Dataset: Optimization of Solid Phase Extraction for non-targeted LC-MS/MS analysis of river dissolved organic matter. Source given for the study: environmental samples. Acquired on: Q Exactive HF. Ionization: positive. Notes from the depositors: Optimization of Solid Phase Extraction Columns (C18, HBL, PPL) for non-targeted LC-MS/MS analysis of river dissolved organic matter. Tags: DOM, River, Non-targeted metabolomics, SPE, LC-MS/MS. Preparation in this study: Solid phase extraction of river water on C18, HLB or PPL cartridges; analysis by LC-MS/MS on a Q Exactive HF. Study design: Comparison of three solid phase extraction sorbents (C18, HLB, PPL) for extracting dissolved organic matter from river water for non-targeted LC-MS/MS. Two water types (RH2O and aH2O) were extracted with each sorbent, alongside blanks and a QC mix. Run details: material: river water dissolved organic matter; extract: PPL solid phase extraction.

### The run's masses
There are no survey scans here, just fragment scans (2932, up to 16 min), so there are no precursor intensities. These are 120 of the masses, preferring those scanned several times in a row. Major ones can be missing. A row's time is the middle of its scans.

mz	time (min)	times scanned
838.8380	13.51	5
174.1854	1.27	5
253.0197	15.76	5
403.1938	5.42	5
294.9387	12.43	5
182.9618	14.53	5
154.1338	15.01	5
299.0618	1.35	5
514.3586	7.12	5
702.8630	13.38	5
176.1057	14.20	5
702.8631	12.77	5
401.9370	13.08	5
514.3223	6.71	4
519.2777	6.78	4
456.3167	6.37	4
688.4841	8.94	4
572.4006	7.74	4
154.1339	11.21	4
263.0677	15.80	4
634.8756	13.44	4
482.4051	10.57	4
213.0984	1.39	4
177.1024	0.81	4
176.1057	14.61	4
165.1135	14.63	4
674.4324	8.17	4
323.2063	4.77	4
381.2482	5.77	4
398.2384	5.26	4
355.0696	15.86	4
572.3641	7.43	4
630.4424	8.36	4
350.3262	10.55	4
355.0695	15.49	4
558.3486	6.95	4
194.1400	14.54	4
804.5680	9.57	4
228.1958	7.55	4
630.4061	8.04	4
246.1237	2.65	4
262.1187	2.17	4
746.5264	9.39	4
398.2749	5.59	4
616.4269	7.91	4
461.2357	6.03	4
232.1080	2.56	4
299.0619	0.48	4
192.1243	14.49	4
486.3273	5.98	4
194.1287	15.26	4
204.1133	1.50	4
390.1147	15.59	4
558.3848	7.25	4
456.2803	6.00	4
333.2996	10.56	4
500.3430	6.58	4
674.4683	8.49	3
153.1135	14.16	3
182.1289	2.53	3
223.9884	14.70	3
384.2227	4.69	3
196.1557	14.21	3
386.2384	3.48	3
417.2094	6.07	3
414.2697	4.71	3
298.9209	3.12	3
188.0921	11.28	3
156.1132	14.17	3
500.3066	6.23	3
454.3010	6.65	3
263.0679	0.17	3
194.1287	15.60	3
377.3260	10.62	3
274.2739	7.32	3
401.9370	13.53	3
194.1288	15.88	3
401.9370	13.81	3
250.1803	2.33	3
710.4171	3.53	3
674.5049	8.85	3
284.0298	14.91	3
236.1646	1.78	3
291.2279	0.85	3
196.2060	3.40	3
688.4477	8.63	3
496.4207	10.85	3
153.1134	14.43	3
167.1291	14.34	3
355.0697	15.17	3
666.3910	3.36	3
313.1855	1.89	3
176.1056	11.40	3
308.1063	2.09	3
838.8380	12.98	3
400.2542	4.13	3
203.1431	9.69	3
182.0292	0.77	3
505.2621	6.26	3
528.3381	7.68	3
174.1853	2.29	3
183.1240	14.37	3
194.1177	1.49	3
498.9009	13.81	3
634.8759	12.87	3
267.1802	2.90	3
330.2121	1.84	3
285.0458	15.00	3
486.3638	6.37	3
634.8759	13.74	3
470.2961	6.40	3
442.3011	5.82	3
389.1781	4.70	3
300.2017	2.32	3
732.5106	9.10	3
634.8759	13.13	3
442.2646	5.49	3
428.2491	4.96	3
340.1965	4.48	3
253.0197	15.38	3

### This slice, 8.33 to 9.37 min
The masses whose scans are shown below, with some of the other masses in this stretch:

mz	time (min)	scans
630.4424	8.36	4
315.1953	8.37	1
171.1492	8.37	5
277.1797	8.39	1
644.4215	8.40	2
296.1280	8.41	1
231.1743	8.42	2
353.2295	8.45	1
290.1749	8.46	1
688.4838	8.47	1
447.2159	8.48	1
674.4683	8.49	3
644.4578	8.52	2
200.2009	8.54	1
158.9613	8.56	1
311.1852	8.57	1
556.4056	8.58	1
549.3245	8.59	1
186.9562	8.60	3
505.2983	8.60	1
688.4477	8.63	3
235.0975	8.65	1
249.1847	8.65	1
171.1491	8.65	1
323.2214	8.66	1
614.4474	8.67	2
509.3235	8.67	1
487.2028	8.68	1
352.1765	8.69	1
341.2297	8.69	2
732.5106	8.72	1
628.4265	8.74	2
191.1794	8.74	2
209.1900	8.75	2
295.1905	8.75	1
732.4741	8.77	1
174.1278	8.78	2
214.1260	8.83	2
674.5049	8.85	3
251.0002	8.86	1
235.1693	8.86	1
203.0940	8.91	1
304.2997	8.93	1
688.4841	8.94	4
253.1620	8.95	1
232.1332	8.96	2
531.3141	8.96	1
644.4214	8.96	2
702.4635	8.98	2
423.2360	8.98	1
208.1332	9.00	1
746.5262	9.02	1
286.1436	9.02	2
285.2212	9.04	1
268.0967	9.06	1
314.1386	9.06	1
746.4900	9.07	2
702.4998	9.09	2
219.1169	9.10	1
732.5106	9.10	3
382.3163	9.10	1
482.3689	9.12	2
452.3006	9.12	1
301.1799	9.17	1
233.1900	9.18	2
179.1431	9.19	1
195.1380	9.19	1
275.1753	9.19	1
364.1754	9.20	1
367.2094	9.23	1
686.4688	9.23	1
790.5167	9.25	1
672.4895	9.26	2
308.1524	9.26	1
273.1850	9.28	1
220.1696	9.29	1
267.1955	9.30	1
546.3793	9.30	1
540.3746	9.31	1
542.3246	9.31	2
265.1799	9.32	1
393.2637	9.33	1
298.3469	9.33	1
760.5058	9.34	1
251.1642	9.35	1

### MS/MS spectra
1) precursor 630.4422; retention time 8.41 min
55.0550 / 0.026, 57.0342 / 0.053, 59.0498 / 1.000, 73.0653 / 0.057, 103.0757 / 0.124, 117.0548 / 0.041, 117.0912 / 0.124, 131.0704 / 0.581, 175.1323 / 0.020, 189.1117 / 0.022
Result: C30H64NO12+; most likely C30H60O12 as [M+NH4]+. No structure assigned.
Peak assignments: 131.0704 = C6H11O3+ | 117.0912 = C6H13O2+ | 117.0548 = C5H9O3+ | 103.0757 = C5H11O2+ | 73.0653 = C4H9O+ | 59.0498 = C3H7O+ | 57.0342 = C3H5O+
Candidates for C30H60O12 [M+NH4]+, with the chance of each: CC(O)COC(C)COC(C)COC(C)COC(C)COC(C)COC(C)COC(C)COC(C)COC(C)C(=O)O (in silico), p=11% | CC(O)COC(C)COC(C)COC(C)COC(C)COC(C)COC(C)COC(C)COC(C)COCCC(=O)O, p=4% | something else, p=85%

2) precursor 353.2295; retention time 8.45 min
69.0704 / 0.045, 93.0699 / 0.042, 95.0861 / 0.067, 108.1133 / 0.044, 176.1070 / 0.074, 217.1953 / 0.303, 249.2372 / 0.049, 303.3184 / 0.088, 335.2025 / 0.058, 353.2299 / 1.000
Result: By mass alone: 95.0861 C7H11+, 93.0699 C7H9+, 69.0704 C5H9+.

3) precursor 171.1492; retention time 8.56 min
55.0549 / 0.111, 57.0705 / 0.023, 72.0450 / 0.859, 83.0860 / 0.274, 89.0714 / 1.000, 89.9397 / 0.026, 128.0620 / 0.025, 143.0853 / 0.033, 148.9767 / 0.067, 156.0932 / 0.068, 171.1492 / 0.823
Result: C9H19N2O+; most likely C9H18N2O as [M+H]+. No structure assigned.
Peak assignments: 171.1492 = C9H19N2O+ (precursor) | 89.0714 = C3H9N2O+ (C6H10 lost) | 83.0860 = C6H11+ (C3H8N2O lost) | 72.0450 = C3H6NO+ (C6H13N lost) | 55.0549 = C4H7+ (C5H12N2O lost)
Candidates for C9H18N2O [M+H]+, with the chance of each: 3-Cyclohexyl-1,1-dimethylurea, CN(C)C(=O)NC1CCCCC1, p=24% | something else, p=76%

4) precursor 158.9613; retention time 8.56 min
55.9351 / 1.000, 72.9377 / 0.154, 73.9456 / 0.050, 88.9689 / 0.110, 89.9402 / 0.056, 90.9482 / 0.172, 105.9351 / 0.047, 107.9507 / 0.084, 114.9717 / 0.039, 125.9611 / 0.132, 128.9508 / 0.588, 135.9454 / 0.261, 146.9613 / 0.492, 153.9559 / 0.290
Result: Likely salt cluster ion.

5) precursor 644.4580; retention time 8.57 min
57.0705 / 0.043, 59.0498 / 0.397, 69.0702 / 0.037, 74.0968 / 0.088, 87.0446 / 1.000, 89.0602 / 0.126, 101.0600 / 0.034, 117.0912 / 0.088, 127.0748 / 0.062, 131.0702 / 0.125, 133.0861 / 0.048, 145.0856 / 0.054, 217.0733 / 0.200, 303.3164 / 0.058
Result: Best ion formula, uncertain: C31H66NO12+.
Peak assignments: 217.0733 = C12H11NO3+• | 145.0856 = C7H13O3+ | 133.0861 = C6H13O3+ | 131.0702 = C6H11O3+ | 127.0748 = C7H11O2+ | 117.0912 = C6H13O2+ | 89.0602 = C4H9O2+ | 87.0446 = C4H7O2+ | 59.0498 = C3H7O+ | 57.0705 = C4H9+

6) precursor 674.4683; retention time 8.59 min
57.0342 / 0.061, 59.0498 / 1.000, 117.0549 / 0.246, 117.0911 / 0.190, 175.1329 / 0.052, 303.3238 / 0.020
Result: Best ion formula, uncertain: C32H68NO13+.
Peak assignments: 175.1329 = C9H19O3+ | 117.0911 = C6H13O2+ | 117.0549 = C5H9O3+ | 59.0498 = C3H7O+ | 57.0342 = C3H5O+
Candidates for C32H64O13 [M+NH4]+, with the chance of each: CC(O)COC(C)COC(C)COC(C)COC(C)COC(C)COC(C)COC(C)COC(C)COC(C)COCC(=O)O (in silico), p=13% | something else, p=87%

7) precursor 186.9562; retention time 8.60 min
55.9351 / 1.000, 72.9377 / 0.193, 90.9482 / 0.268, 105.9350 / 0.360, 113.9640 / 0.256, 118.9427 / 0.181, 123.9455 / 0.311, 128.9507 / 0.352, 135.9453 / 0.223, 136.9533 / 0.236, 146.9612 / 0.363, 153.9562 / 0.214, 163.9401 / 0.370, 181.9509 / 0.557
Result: Likely inorganic or metal-containing ion.

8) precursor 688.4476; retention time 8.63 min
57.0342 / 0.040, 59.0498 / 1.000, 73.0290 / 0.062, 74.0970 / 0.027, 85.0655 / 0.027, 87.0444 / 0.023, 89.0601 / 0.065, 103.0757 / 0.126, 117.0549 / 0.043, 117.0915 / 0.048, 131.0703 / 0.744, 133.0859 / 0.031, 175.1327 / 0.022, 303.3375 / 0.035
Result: C32H66NO14+; most likely C32H62O14 as [M+NH4]+. No structure assigned. Likely class: Carboxylic acids and derivatives.
Peak assignments: 131.0703 = C6H11O3+ | 117.0915 = C6H13O2+ | 117.0549 = C5H9O3+ | 103.0757 = C5H11O2+ | 89.0601 = C4H9O2+ | 73.0290 = C3H5O2+ | 59.0498 = C3H7O+

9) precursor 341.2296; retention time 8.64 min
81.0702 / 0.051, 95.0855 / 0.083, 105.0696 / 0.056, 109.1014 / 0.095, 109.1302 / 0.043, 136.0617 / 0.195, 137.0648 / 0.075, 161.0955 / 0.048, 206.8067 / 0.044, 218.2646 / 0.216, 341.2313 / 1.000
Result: By mass alone: 136.0617 C5H6N5+, 109.1014 C8H13+, 105.0696 C8H9+, 95.0855 C7H11+, 81.0702 C6H9+. Commonly read as 136.0617 (protonated adenine), though other structures fit.

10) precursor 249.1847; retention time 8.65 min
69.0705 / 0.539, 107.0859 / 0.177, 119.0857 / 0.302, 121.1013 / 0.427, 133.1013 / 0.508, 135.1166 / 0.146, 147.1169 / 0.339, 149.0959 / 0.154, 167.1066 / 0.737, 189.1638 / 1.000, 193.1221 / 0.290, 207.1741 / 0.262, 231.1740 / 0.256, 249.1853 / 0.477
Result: C16H25O2+; most likely C16H24O2 as [M+H]+. No structure assigned.
Peak assignments: 249.1853 = C16H25O2+ (precursor) | 231.1740 = C16H23O+ (H2O lost) | 207.1741 = C14H23O+ (C2H2O lost) | 193.1221 = C12H17O2+ (C4H8 lost) | 189.1638 = C14H21+ (C2H4O2 lost) | 167.1066 = C10H15O2+ (C6H10 lost) | 149.0959 = C10H13O+ (C6H12O lost) | 147.1169 = C11H15+ (C5H10O2 lost) | 135.1166 = C10H15+ (C6H10O2 lost) | 133.1013 = C10H13+ (C6H12O2 lost) | 121.1013 = C9H13+ (C7H12O2 lost) | 119.0857 = C9H11+ (C7H14O2 lost) | 107.0859 = C8H11+ (C8H14O2 lost) | 69.0705 = C5H9+ (C11H16O2 lost)

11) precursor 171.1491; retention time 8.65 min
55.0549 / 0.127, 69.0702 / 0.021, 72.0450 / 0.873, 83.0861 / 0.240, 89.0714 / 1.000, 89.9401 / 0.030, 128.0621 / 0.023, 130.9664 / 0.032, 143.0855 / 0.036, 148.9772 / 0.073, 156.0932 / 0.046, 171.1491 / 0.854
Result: C9H19N2O+; most likely C9H18N2O as [M+H]+. No structure assigned.
Peak assignments: 171.1491 = C9H19N2O+ (precursor) | 89.0714 = C3H9N2O+ (C6H10 lost) | 83.0861 = C6H11+ (C3H8N2O lost) | 72.0450 = C3H6NO+ (C6H13N lost) | 55.0549 = C4H7+ (C5H12N2O lost)
Candidates for C9H18N2O [M+H]+, with the chance of each: 3-Cyclohexyl-1,1-dimethylurea, CN(C)C(=O)NC1CCCCC1, p=24% | something else, p=76%

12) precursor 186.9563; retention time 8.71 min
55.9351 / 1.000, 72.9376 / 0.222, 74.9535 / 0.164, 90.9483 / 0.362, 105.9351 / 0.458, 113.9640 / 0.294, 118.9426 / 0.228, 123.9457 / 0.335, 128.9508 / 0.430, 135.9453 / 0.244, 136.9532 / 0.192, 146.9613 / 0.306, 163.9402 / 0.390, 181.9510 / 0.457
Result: Likely inorganic or metal-containing ion.

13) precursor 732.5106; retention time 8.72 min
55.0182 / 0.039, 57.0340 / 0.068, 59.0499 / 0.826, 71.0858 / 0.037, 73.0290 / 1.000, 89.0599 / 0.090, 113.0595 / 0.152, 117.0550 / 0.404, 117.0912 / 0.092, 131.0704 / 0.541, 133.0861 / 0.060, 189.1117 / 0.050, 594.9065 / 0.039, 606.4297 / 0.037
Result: By mass alone: 133.0861 C6H13O3+, 131.0704 C6H11O3+, 117.0912 C6H13O2+, 117.0550 C5H9O3+, 113.0595 C6H9O2+, 89.0599 C4H9O2+, 57.0340 C3H5O+.

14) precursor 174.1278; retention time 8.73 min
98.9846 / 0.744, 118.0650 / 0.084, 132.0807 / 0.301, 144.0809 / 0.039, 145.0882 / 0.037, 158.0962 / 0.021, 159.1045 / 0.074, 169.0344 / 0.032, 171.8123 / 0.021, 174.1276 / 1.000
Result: C12H16N+; most likely C12H15N as [M+H]+. No structure assigned.

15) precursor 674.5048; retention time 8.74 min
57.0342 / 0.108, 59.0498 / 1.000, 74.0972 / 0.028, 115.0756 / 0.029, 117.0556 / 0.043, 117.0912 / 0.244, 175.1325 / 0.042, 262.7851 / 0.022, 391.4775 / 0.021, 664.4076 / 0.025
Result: Likely PPG (11), CC(O)COC(C)COC(C)COC(C)COC(C)COC(C)COC(C)COC(C)COC(C)COC(C)COC(C)CO (C33H68O12, [M+NH4]+). Likely class: Organooxygen compounds.
Peak assignments: 175.1325 = C9H19O3+ | 117.0912 = C6H13O2+ | 117.0556 = C5H9O3+ | 59.0498 = C3H7O+ | 57.0342 = C3H5O+
Candidates for C33H68O12 [M+NH4]+, with the chance of each: PPG (11), CC(O)COC(C)COC(C)COC(C)COC(C)COC(C)COC(C)COC(C)COC(C)COC(C)COC(C)CO, p=86% | something else, p=14%

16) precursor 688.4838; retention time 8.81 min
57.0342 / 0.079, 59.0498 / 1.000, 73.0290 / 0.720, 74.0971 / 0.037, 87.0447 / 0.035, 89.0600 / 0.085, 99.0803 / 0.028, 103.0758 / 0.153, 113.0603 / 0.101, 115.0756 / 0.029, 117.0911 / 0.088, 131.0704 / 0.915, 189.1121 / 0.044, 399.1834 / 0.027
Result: [M+NH4]+ of C33H66O13; best candidate, uncertain: CC(O)COC(C)COC(C)COC(C)COC(C)COC(C)COC(C)COC(C)COC(C)COC(C)COCCC(=O)O.
Peak assignments: 189.1121 = C9H17O4+ | 131.0704 = C6H11O3+ | 117.0911 = C6H13O2+ | 113.0603 = C6H9O2+ | 103.0758 = C5H11O2+ | 89.0600 = C4H9O2+ | 73.0290 = C3H5O2+ | 59.0498 = C3H7O+ | 57.0342 = C3H5O+
Candidates for C33H66O13 [M+NH4]+, with the chance of each: CC(O)COC(C)COC(C)COC(C)COC(C)COC(C)COC(C)COC(C)COC(C)COC(C)COCCC(=O)O, p=67% | something else, p=33%

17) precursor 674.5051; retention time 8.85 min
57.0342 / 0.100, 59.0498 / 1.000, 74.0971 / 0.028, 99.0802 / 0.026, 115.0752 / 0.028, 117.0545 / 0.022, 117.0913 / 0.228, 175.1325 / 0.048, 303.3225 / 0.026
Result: Likely PPG (11), CC(O)COC(C)COC(C)COC(C)COC(C)COC(C)COC(C)COC(C)COC(C)COC(C)COC(C)CO (C33H68O12, [M+NH4]+).
Peak assignments: 175.1325 = C9H19O3+ | 117.0913 = C6H13O2+ | 59.0498 = C3H7O+ | 57.0342 = C3H5O+
Candidates for C33H68O12 [M+NH4]+, with the chance of each: PPG (11), CC(O)COC(C)COC(C)COC(C)COC(C)COC(C)COC(C)COC(C)COC(C)COC(C)COC(C)CO, p=86% | something else, p=14%

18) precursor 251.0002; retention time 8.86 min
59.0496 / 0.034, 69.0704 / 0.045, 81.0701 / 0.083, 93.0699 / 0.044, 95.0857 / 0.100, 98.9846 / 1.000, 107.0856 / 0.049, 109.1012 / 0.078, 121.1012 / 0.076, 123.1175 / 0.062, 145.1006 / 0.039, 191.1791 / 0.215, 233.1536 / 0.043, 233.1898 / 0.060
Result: Unassigned.

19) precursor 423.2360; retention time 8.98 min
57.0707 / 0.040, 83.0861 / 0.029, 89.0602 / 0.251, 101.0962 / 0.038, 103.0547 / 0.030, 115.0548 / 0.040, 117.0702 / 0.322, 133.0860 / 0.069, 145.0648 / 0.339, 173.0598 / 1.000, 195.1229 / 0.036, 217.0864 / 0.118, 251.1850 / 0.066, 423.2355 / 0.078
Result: Best ion formula, uncertain: C23H35O7+.
Peak assignments: 423.2355 = C23H35O7+ (precursor) | 251.1850 = C12H27O5+ (C11H8O2 lost) | 217.0864 = C13H13O3+ | 173.0598 = C11H9O2+ | 145.0648 = C10H9O+ | 133.0860 = C6H13O3+ | 117.0702 = C9H9+ | 115.0548 = C9H7+ | 89.0602 = C4H9O2+ | 57.0707 = C4H9+

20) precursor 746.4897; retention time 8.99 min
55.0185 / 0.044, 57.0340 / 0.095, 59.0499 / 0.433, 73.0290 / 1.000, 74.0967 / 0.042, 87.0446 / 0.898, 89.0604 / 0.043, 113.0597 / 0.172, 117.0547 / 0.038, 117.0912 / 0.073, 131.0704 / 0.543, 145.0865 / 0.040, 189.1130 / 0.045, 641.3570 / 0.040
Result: Best ion formula, uncertain: C35H72NO15+.
Peak assignments: 189.1130 = C9H17O4+ | 131.0704 = C6H11O3+ | 117.0912 = C6H13O2+ | 113.0597 = C6H9O2+ | 89.0604 = C4H9O2+ | 87.0446 = C4H7O2+ | 73.0290 = C3H5O2+ | 59.0499 = C3H7O+ | 57.0340 = C3H5O+ | 55.0185 = C3H3O+

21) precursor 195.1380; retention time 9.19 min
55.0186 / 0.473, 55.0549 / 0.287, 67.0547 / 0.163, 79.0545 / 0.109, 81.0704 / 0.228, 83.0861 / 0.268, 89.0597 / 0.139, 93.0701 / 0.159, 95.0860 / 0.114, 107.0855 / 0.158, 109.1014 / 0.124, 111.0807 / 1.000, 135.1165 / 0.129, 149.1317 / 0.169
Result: C12H19O2+; most likely C12H18O2 as [M+H]+. No structure assigned.
Peak assignments: 149.1317 = C11H17+ (CH2O2 lost) | 135.1165 = C10H15+ (C2H4O2 lost) | 111.0807 = C7H11O+ (C5H8O lost) | 109.1014 = C8H13+ (C4H6O2 lost) | 107.0855 = C8H11+ (C4H8O2 lost) | 95.0860 = C7H11+ (C5H8O2 lost) | 93.0701 = C7H9+ (C5H10O2 lost) | 83.0861 = C6H11+ (C6H8O2 lost) | 81.0704 = C6H9+ (C6H10O2 lost) | 79.0545 = C6H7+ (C6H12O2 lost) | 67.0547 = C5H7+ (C7H12O2 lost) | 55.0549 = C4H7+ (C8H12O2 lost) | 55.0186 = C3H3O+ (C9H16O lost)

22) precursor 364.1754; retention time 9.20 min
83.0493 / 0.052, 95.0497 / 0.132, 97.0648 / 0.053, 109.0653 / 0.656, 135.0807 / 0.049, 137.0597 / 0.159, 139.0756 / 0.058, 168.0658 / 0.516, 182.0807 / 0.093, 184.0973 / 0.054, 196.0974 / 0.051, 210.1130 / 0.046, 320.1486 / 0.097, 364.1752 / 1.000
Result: C19H26NO6+; most likely C19H25NO6 as [M+H]+. No structure assigned.
Peak assignments: 364.1752 = C19H26NO6+ (precursor) | 320.1486 = C17H22NO5+ (C2H4O lost) | 210.1130 = C11H16NO3+ (C8H10O3 lost) | 196.0974 = C10H14NO3+ (C9H12O3 lost) | 184.0973 = C9H14NO3+ (C10H12O3 lost) | 182.0807 = C9H12NO3+ (C10H14O3 lost) | 168.0658 = C8H10NO3+ (C11H16O3 lost) | 139.0756 = C8H11O2+ | 137.0597 = C8H9O2+ | 135.0807 = C9H11O+ | 109.0653 = C7H9O+ | 97.0648 = C6H9O+ | 95.0497 = C6H7O+ | 83.0493 = C5H7O+

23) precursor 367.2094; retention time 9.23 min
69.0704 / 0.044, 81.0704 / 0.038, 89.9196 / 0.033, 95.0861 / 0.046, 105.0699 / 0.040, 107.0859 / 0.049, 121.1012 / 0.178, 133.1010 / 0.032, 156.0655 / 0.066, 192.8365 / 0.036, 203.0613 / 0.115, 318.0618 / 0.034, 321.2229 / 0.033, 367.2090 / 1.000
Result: By mass alone: 156.0655 C7H10NO3+, 133.1010 C10H13+, 121.1012 C9H13+, 107.0859 C8H11+, 105.0699 C8H9+, 69.0704 C5H9+.

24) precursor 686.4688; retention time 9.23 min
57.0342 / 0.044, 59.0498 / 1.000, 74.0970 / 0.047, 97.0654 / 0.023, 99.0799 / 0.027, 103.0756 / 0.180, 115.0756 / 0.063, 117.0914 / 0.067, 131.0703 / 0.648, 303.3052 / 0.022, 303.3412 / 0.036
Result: C33H68NO13+; most likely C33H64O13 as [M+NH4]+. No structure assigned.
Peak assignments: 131.0703 = C6H11O3+ | 117.0914 = C6H13O2+ | 115.0756 = C6H11O2+ | 103.0756 = C5H11O2+ | 59.0498 = C3H7O+ | 57.0342 = C3H5O+

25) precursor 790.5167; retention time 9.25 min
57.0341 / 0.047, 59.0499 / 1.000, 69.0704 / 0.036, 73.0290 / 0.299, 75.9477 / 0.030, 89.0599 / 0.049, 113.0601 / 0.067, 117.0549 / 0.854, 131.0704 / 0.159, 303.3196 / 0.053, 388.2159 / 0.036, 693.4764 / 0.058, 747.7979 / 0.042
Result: By mass alone: 131.0704 C6H11O3+, 117.0549 C5H9O3+, 113.0601 C6H9O2+.

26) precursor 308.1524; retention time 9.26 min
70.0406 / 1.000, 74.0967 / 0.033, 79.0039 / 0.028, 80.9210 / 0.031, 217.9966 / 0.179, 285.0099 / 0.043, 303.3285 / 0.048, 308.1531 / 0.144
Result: [M+H]+ of C16H22ClN3O; best candidate, uncertain: Tebuconazole, CC(C)(C)C(O)(CCc1ccc(Cl)cc1)Cn1cncn1. Likely class: Benzene and substituted derivatives.
Candidates for C16H22ClN3O [M+H]+, with the chance of each: Tebuconazole, CC(C)(C)C(O)(CCc1ccc(Cl)cc1)Cn1cncn1, p=65% | something else, p=35%

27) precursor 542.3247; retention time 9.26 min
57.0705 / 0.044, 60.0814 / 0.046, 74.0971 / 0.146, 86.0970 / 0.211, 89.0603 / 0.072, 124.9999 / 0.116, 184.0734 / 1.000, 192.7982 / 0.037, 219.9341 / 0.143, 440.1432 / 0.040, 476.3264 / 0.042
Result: The ion is C28H49NO7P+.
Peak assignments: 184.0734 = C5H15NO4P+ | 124.9999 = C2H6O4P+ | 86.0970 = C5H12N+ | 74.0971 = C4H12N+ | 60.0814 = C3H10N+ | 57.0705 = C4H9+

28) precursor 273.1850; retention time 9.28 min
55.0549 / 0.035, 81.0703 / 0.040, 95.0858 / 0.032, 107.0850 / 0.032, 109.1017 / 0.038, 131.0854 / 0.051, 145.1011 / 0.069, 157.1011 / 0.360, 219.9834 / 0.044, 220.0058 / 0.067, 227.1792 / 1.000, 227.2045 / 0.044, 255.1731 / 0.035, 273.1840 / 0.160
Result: The ion is C18H25O2+.
Peak assignments: 273.1840 = C18H25O2+ (precursor) | 227.1792 = C17H23+ (CH2O2 lost) | 157.1011 = C12H13+ (C6H12O2 lost) | 145.1011 = C11H13+ (C7H12O2 lost) | 131.0854 = C10H11+ (C8H14O2 lost) | 81.0703 = C6H9+ (C12H16O2 lost)

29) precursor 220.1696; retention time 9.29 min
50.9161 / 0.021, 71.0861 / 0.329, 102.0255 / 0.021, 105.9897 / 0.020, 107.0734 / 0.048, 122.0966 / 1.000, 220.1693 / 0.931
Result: C14H22NO+; most likely C14H21NO as [M+H]+. No structure assigned. Likely class: Benzene and substituted derivatives.
Peak assignments: 220.1693 = C14H22NO+ (precursor) | 122.0966 = C8H12N+ (C6H10O lost) | 71.0861 = C5H11+ (C9H11NO lost)
Candidates for C14H21NO [M+H]+, with the chance of each: N-(3,5-dimethylphenyl)-2-ethylbutanamide, CCC(CC)C(=O)Nc1cc(C)cc(C)c1, p=13% | N-(2,6-dimethylphenyl)-2,3-dimethylbutanamide, Cc1cccc(C)c1NC(=O)C(C)C(C)C, p=6% | N-(2,4-dimethylphenyl)-2-ethylbutanamide, CCC(CC)C(=O)Nc1ccc(C)cc1C, p=5% | something else, p=76%

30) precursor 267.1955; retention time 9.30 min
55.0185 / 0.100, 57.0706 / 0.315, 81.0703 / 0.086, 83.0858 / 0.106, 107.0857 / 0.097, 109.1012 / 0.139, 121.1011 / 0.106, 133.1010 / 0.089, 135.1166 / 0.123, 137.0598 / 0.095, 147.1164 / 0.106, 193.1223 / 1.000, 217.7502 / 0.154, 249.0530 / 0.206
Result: The ion is C16H27O3+.
Peak assignments: 193.1223 = C12H17O2+ (C4H10O lost) | 147.1164 = C11H15+ (C5H12O3 lost) | 137.0598 = C8H9O2+ (C8H18O lost) | 135.1166 = C10H15+ (C6H12O3 lost) | 133.1010 = C10H13+ (C6H14O3 lost) | 121.1011 = C9H13+ (C7H14O3 lost) | 109.1012 = C8H13+ (C8H14O3 lost) | 107.0857 = C8H11+ (C8H16O3 lost) | 83.0858 = C6H11+ (C10H16O3 lost) | 81.0703 = C6H9+ (C10H18O3 lost) | 57.0706 = C4H9+ | 55.0185 = C3H3O+

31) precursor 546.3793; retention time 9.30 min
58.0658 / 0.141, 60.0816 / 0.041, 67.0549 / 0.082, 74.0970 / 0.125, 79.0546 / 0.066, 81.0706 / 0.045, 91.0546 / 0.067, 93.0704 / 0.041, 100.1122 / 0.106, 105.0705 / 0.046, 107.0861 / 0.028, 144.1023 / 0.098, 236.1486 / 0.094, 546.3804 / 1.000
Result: lyso-DGTS or lyso-DGTA betaine lipid; LDGTS 22:6; C32H51NO6; [M+H]+.
Peak assignments: 546.3804 = C32H52NO6+ (precursor) | 236.1486 = C10H22NO5+ | 144.1023 = C7H14NO2+ | 107.0861 = C8H11+ | 105.0705 = C8H9+ | 100.1122 = C6H14N+ | 93.0704 = C7H9+ | 91.0546 = C7H7+ | 81.0706 = C6H9+ | 79.0546 = C6H7+ | 74.0970 = C4H12N+ | 67.0549 = C5H7+ | 58.0658 = C3H8N+

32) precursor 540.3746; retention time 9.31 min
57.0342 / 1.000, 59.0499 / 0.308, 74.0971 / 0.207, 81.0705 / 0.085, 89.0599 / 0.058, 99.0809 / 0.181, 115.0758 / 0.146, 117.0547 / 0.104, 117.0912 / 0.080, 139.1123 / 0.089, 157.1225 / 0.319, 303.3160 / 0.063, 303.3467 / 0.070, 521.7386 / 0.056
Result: By mass alone: 157.1225 C9H17O2+, 139.1123 C9H15O+, 117.0912 C6H13O2+, 117.0547 C5H9O3+, 115.0758 C6H11O2+, 99.0809 C6H11O+, 89.0599 C4H9O2+.

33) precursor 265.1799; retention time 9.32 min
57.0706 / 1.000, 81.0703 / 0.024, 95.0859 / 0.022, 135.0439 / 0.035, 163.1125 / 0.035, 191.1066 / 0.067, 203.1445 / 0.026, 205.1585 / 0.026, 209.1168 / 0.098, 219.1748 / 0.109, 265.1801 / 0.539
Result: C16H25O3+; most likely C16H24O3 as [M+H]+. No structure assigned.
Peak assignments: 265.1801 = C16H25O3+ (precursor) | 219.1748 = C15H23O+ (CH2O2 lost) | 209.1168 = C12H17O3+ (C4H8 lost) | 191.1066 = C12H15O2+ (C4H10O lost) | 57.0706 = C4H9+
Candidates for C16H24O3 [M+H]+, with the chance of each: 2-(3,5-ditert-butyl-4-hydroxyphenyl)acetic acid, CC(C)(C)c1cc(CC(=O)O)cc(C(C)(C)C)c1O, p=16% | 1-(3,5-ditert-butyl-4-hydroxyphenyl)-2-hydroxyethanone, CC(C)(C)c1cc(C(=O)CO)cc(C(C)(C)C)c1O (in silico), p=3% | something else, p=81%

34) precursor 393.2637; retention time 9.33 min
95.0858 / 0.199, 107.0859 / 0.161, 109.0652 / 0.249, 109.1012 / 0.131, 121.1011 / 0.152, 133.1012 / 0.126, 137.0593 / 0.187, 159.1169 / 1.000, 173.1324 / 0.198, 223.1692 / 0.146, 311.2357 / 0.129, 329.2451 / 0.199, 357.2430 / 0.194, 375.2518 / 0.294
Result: The ion is C23H37O5+.
Peak assignments: 357.2430 = C23H33O3+ (2 H2O lost) | 223.1692 = C14H23O2+ (C9H14O3 lost) | 173.1324 = C13H17+ | 159.1169 = C12H15+ | 137.0593 = C8H9O2+ | 133.1012 = C10H13+ | 121.1011 = C9H13+ | 109.1012 = C8H13+ | 109.0652 = C7H9O+ | 107.0859 = C8H11+ | 95.0858 = C7H11+

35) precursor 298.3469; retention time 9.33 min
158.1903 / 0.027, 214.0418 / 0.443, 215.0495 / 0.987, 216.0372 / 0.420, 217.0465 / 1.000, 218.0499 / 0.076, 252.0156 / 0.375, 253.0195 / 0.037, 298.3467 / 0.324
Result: Best ion formula, uncertain: C20H44N+. Some main peaks are unassigned, so the spectrum may be mixed.

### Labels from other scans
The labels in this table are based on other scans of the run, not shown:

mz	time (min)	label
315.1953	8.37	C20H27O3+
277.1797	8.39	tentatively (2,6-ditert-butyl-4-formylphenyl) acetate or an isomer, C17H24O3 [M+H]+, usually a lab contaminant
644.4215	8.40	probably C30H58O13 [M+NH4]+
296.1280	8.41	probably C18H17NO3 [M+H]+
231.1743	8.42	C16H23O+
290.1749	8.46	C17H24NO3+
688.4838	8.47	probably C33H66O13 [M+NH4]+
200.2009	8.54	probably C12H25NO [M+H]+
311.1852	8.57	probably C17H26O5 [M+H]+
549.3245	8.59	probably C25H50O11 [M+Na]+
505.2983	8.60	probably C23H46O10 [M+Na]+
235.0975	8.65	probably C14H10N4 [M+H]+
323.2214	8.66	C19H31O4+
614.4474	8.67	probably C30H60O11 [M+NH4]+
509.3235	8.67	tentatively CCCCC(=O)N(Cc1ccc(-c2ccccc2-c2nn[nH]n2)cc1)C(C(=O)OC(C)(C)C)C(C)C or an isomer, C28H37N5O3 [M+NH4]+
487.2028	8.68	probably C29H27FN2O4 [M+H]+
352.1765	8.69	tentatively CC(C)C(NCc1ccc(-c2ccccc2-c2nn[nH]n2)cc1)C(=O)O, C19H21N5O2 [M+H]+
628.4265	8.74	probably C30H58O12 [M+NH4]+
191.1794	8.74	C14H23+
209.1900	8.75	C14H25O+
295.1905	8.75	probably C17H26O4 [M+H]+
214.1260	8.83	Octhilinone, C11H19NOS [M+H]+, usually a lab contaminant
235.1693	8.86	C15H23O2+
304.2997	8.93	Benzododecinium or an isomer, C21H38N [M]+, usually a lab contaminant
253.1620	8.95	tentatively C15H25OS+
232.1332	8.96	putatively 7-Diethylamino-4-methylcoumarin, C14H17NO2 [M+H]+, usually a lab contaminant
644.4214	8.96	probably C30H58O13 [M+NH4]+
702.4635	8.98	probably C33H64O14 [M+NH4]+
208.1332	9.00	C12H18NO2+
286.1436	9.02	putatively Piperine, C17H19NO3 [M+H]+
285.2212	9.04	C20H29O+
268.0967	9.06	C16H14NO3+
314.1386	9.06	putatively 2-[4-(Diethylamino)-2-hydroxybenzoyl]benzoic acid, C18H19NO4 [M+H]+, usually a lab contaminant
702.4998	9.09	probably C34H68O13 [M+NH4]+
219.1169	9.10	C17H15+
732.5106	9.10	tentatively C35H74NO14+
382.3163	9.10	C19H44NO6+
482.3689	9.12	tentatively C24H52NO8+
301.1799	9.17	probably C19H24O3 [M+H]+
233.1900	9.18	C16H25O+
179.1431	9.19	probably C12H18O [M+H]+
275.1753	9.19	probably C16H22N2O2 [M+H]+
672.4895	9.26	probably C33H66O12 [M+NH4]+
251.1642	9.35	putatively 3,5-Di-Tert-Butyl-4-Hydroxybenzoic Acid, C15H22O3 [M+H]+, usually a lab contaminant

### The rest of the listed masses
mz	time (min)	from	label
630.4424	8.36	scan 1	probably C30H60O12 [M+NH4]+
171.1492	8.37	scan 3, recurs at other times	probably C9H18N2O [M+H]+ (perhaps background, or a peak's tail)
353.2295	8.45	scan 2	not assigned
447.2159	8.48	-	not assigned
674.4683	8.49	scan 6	tentatively C32H68NO13+
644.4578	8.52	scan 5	tentatively C31H66NO12+
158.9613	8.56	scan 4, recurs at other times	probably a salt cluster ion (perhaps background, or a peak's tail)
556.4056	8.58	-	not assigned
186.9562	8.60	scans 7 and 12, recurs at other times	probably an inorganic or metal-containing ion (perhaps background, or a peak's tail)
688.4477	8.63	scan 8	probably C32H62O14 [M+NH4]+
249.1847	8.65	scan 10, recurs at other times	probably C16H24O2 [M+H]+ (perhaps background, or a peak's tail)
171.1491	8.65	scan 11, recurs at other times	probably C9H18N2O [M+H]+ (perhaps background, or a peak's tail)
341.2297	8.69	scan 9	not assigned
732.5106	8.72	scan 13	not assigned
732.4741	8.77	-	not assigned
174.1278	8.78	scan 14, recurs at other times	probably C12H15N [M+H]+ (perhaps background, or a peak's tail)
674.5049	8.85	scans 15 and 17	likely PPG (11), C33H68O12 [M+NH4]+, usually a lab contaminant
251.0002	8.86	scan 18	not assigned
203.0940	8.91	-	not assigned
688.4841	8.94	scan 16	tentatively CC(O)COC(C)COC(C)COC(C)COC(C)COC(C)COC(C)COC(C)COC(C)COC(C)COCCC(=O)O, C33H66O13 [M+NH4]+, usually a lab contaminant
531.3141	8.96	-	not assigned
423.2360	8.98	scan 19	tentatively C23H35O7+
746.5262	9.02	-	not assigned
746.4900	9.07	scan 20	tentatively C35H72NO15+
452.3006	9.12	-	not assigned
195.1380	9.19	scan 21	probably C12H18O2 [M+H]+
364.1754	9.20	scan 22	probably C19H25NO6 [M+H]+
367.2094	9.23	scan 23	not assigned
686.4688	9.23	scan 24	probably C33H64O13 [M+NH4]+
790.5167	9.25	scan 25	not assigned
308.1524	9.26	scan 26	tentatively Tebuconazole, C16H22ClN3O [M+H]+
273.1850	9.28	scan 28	C18H25O2+
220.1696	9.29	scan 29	probably C14H21NO [M+H]+
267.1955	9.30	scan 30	C16H27O3+
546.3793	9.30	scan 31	LDGTS 22:6, C32H51NO6 [M+H]+
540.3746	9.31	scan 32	not assigned
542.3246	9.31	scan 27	C28H49NO7P+
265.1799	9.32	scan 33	probably C16H24O3 [M+H]+
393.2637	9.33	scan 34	C23H37O5+
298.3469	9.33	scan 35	tentatively C20H44N+ (the spectrum may be mixed)
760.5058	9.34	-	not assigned